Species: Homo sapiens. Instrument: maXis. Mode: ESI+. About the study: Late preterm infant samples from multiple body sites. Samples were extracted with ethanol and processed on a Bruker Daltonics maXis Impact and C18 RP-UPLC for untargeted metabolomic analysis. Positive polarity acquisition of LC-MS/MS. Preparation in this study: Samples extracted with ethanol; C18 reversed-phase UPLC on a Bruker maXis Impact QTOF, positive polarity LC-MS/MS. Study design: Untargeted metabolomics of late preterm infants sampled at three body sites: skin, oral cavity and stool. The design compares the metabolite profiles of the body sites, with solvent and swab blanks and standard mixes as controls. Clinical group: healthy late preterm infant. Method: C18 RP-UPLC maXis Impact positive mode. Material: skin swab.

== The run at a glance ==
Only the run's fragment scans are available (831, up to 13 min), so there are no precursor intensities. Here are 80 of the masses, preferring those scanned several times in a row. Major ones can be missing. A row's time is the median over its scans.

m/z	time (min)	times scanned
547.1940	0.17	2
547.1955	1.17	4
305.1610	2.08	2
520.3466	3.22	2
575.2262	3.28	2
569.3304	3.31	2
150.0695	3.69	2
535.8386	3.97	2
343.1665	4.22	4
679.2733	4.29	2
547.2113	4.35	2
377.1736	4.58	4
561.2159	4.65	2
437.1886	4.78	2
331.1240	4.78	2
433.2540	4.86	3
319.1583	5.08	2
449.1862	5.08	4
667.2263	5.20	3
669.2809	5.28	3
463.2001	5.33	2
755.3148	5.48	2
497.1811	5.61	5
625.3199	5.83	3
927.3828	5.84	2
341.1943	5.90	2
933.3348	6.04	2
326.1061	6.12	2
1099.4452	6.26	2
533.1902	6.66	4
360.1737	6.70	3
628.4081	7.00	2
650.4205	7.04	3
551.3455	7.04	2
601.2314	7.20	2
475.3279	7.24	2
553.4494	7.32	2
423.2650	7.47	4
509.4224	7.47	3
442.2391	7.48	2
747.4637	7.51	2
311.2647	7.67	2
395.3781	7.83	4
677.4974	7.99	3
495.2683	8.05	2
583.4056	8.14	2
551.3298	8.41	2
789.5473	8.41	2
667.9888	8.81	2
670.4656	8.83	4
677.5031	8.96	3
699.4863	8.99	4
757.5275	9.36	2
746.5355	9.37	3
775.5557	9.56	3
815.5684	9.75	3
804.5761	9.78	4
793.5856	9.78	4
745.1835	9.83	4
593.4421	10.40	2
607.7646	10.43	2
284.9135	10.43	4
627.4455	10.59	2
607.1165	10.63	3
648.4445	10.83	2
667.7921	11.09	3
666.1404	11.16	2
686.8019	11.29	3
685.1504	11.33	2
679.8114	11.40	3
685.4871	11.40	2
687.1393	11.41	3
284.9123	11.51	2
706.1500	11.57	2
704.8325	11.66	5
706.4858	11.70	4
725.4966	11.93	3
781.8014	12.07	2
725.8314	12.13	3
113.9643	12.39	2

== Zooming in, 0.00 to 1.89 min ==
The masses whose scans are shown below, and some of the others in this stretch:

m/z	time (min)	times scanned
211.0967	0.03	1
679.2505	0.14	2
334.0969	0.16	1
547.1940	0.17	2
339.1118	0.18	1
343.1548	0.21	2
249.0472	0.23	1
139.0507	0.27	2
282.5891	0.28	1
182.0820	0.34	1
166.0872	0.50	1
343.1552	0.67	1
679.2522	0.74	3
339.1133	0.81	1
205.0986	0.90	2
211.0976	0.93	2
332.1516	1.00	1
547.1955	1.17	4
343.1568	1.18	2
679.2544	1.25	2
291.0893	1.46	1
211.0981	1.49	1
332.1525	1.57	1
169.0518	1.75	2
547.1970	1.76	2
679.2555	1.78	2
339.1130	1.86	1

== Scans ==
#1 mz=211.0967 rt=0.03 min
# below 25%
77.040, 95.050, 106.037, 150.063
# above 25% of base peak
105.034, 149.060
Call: Likely 2-(2-Hydroxyethoxy)ethyl benzoate, O=C(OCCOCCO)c1ccccc1 (C11H14O4, [M+H]+). Estimated probability 0.76. Likely class: Benzene and substituted derivatives.
Ranked candidates for C11H14O4 [M+H]+: 2-(2-Hydroxyethoxy)ethyl benzoate, O=C(OCCOCCO)c1ccccc1 (0.76); something else (0.24)
Peak formulas, by exact mass: 149.060: C9H9O2+ (loss of C2H6O2); 105.034: C7H5O+ benzoyl; 95.050: C6H7O+

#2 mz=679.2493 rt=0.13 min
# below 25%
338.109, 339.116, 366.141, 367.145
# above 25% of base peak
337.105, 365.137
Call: Ranked ion formulas (unconfirmed): C29H43O18+, score 0.18.

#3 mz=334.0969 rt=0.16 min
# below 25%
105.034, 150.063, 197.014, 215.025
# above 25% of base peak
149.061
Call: No confident match or formula.

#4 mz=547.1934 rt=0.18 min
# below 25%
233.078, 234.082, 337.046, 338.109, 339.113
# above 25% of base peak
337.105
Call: Ranked ion formulas (unconfirmed): C26H31N2O11+, score 0.11.

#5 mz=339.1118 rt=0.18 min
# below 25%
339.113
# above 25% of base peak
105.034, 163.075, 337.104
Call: [M+Na]+ of C18H18O5; best candidate, uncertain: Diethylene glycol dibenzoate, O=C(OCCOCCOC(=O)c1ccccc1)c1ccccc1. What was isolated is the M+2 isotope of that ion. Estimated probability 0.70.

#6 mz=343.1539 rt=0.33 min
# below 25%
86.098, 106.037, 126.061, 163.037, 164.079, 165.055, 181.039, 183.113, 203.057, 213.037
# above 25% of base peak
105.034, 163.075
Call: [M+H]+ of C20H22O5; best candidate, uncertain: Di(propylene glycol) dibenzoate, CC(COCC(C)OC(=O)c1ccccc1)OC(=O)c1ccccc1. Estimated probability 0.60. Likely class: Benzene and substituted derivatives.
Ranked candidates for C20H22O5 [M+H]+: Di(propylene glycol) dibenzoate, CC(COCC(C)OC(=O)c1ccccc1)OC(=O)c1ccccc1 (0.60); 2-(2-benzoyloxypropoxy)propyl benzoate, CC(COC(=O)c1ccccc1)OCC(C)OC(=O)c1ccccc1 (0.11); 3-(3-benzoyloxypropoxy)propyl benzoate, O=C(OCCCOCCCOC(=O)c1ccccc1)c1ccccc1 (0.10); 2-(1-benzoyloxypropan-2-yloxy)propyl benzoate, CC(COC(=O)c1ccccc1)OC(C)COC(=O)c1ccccc1 (0.09); something else (0.10)
Peak formulas, by exact mass: 163.075: C10H11O2+; 105.034: C7H5O+

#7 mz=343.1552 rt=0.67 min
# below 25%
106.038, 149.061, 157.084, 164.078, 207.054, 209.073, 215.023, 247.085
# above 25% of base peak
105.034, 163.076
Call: [M+H]+ of C20H22O5; best candidate, uncertain: Di(propylene glycol) dibenzoate, CC(COCC(C)OC(=O)c1ccccc1)OC(=O)c1ccccc1. Estimated probability 0.60. Likely class: Benzene and substituted derivatives.
Ranked candidates for C20H22O5 [M+H]+: Di(propylene glycol) dibenzoate, CC(COCC(C)OC(=O)c1ccccc1)OC(=O)c1ccccc1 (0.60); 2-(2-benzoyloxypropoxy)propyl benzoate, CC(COC(=O)c1ccccc1)OCC(C)OC(=O)c1ccccc1 (0.11); 3-(3-benzoyloxypropoxy)propyl benzoate, O=C(OCCCOCCCOC(=O)c1ccccc1)c1ccccc1 (0.10); 2-(1-benzoyloxypropan-2-yloxy)propyl benzoate, CC(COC(=O)c1ccccc1)OC(C)COC(=O)c1ccccc1 (0.09); something else (0.10)
Peak formulas, by exact mass: 163.076: C10H11O2+; 157.084: C8H13O3+; 149.061: C9H9O2+; 105.034: C7H5O+

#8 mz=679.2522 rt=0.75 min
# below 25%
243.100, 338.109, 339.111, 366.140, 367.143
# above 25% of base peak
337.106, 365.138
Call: Ranked ion formulas (unconfirmed): C40H39O10+, score 0.14.

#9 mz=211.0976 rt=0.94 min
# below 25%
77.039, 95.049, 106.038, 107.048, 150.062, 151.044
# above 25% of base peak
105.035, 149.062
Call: Likely 2-(2-Hydroxyethoxy)ethyl benzoate, O=C(OCCOCCO)c1ccccc1 (C11H14O4, [M+H]+). Estimated probability 0.75. Likely class: Benzene and substituted derivatives.
Ranked candidates for C11H14O4 [M+H]+: 2-(2-Hydroxyethoxy)ethyl benzoate, O=C(OCCOCCO)c1ccccc1 (0.75); something else (0.25)
Peak formulas, by exact mass: 149.062: C9H9O2+ (loss of C2H6O2); 105.035: C7H5O+ benzoyl; 95.049: C6H7O+; 77.039: C6H5+ phenyl

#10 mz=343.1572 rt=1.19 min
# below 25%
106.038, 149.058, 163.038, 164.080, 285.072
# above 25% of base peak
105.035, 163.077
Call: [M+H]+ of C20H22O5; best candidate, uncertain: Di(propylene glycol) dibenzoate, CC(COCC(C)OC(=O)c1ccccc1)OC(=O)c1ccccc1. Estimated probability 0.61. Likely class: Benzene and substituted derivatives.
Ranked candidates for C20H22O5 [M+H]+: Di(propylene glycol) dibenzoate, CC(COCC(C)OC(=O)c1ccccc1)OC(=O)c1ccccc1 (0.61); 2-(2-benzoyloxypropoxy)propyl benzoate, CC(COC(=O)c1ccccc1)OCC(C)OC(=O)c1ccccc1 (0.11); 3-(3-benzoyloxypropoxy)propyl benzoate, O=C(OCCCOCCCOC(=O)c1ccccc1)c1ccccc1 (0.10); 2-(1-benzoyloxypropan-2-yloxy)propyl benzoate, CC(COC(=O)c1ccccc1)OC(C)COC(=O)c1ccccc1 (0.09); something else (0.09)
Peak formulas, by exact mass: 163.077: C10H11O2+; 163.038: C9H7O3+; 105.035: C7H5O+

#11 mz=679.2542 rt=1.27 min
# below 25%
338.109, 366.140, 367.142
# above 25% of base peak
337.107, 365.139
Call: Ranked ion formulas (unconfirmed): C40H39O10+, score 0.13.

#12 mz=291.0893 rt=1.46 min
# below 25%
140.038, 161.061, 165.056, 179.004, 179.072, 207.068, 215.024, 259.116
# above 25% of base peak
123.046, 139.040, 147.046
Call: Likely epicatechin, Oc1cc(O)c2c(c1)OC(c1ccc(O)c(O)c1)C(O)C2 (C15H14O6, [M+H]+). Estimated probability 0.82. Likely class: Flavonoids.
Ranked candidates for C15H14O6 [M+H]+: epicatechin, Oc1cc(O)c2c(c1)OC(c1ccc(O)c(O)c1)C(O)C2 (0.82); something else (0.18)
Peak formulas, by exact mass: 207.068: C11H11O4+ (loss of C4H4O2); 179.072: C10H11O3+; 165.056: C9H9O3+; 161.061: C10H9O2+; 147.046: C9H7O2+; 139.040: C7H7O3+; 123.046: C7H7O2+

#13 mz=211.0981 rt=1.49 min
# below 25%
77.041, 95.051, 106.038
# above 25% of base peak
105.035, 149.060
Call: Likely 2-(2-Hydroxyethoxy)ethyl benzoate, O=C(OCCOCCO)c1ccccc1 (C11H14O4, [M+H]+). Estimated probability 0.75. Likely class: Benzene and substituted derivatives.
Ranked candidates for C11H14O4 [M+H]+: 2-(2-Hydroxyethoxy)ethyl benzoate, O=C(OCCOCCO)c1ccccc1 (0.75); something else (0.25)
Peak formulas, by exact mass: 149.060: C9H9O2+ (loss of C2H6O2); 105.035: C7H5O+ benzoyl; 95.051: C6H7O+

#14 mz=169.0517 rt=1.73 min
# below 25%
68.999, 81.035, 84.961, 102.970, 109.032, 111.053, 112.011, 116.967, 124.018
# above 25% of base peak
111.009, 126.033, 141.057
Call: [M+H]+ of C8H8O4; best candidate, uncertain: 2,6-Dimethoxyquinone, COC1=CC(=O)C=C(OC)C1=O. Estimated probability 0.56. Likely class: Organooxygen compounds. This scan alone may not settle the call.
Ranked candidates for C8H8O4 [M+H]+: 2,6-Dimethoxyquinone, COC1=CC(=O)C=C(OC)C1=O (0.56); 2,5-Dimethoxy-1,4-benzoquinone, COC1=CC(=O)C(OC)=CC1=O (0.12); 4,5-dimethoxycyclohexa-3,5-diene-1,2-dione, COC1=CC(=O)C(=O)C=C1OC (0.05); 3,5-dimethoxycyclohexa-3,5-diene-1,2-dione, COC1=CC(=O)C(=O)C(OC)=C1 (0.03); something else (0.24)
Peak formulas, by exact mass: 141.057: C7H9O3+ (loss of CO); 111.009: C5H3O3+ (loss of C3H6O); 68.999: C3HO2+

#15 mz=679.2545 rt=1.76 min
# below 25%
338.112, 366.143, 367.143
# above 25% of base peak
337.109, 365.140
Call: Ranked ion formulas (unconfirmed): C40H39O10+, score 0.19.

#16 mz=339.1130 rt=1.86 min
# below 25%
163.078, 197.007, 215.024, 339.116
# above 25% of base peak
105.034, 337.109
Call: [M+Na]+ of C18H18O5; best candidate, uncertain: Diethylene glycol dibenzoate, O=C(OCCOCCOC(=O)c1ccccc1)c1ccccc1. What was isolated is the M+2 isotope of that ion. Estimated probability 0.67.

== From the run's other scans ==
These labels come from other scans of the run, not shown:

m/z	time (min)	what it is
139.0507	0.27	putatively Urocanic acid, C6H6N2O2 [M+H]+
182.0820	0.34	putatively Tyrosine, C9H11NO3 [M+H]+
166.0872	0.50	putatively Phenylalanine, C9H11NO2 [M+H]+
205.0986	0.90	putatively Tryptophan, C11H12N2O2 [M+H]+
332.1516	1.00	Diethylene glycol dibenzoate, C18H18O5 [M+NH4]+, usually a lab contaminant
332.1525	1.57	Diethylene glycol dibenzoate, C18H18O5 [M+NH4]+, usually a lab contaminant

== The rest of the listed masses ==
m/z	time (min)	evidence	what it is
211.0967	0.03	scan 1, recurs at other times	likely 2-(2-Hydroxyethoxy)ethyl benzoate, C11H14O4 [M+H]+, usually a lab contaminant (perhaps background, or a peak's tail)
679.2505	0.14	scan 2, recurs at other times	unknown (perhaps background, or a peak's tail)
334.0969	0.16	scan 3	unknown
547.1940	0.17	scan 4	unknown
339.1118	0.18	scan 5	perhaps an isotope peak of C18H18NaO5+
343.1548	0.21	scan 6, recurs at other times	tentatively Di(propylene glycol) dibenzoate, C20H22O5 [M+H]+, usually a lab contaminant (perhaps background, or a peak's tail)
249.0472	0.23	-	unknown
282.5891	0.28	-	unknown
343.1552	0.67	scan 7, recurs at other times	tentatively Di(propylene glycol) dibenzoate, C20H22O5 [M+H]+, usually a lab contaminant (perhaps background, or a peak's tail)
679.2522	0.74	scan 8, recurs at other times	unknown (perhaps background, or a peak's tail)
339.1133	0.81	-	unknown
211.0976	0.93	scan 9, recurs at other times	likely 2-(2-Hydroxyethoxy)ethyl benzoate, C11H14O4 [M+H]+, usually a lab contaminant (perhaps background, or a peak's tail)
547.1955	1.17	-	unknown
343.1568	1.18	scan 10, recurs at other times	tentatively Di(propylene glycol) dibenzoate, C20H22O5 [M+H]+, usually a lab contaminant (perhaps background, or a peak's tail)
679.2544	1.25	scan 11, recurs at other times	unknown (perhaps background, or a peak's tail)
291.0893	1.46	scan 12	likely epicatechin, C15H14O6 [M+H]+
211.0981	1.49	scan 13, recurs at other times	likely 2-(2-Hydroxyethoxy)ethyl benzoate, C11H14O4 [M+H]+, usually a lab contaminant (perhaps background, or a peak's tail)
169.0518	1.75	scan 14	tentatively 2,6-Dimethoxyquinone, C8H8O4 [M+H]+
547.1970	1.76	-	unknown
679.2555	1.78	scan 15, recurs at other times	unknown (perhaps background, or a peak's tail)
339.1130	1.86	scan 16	perhaps an isotope peak of C18H18NaO5+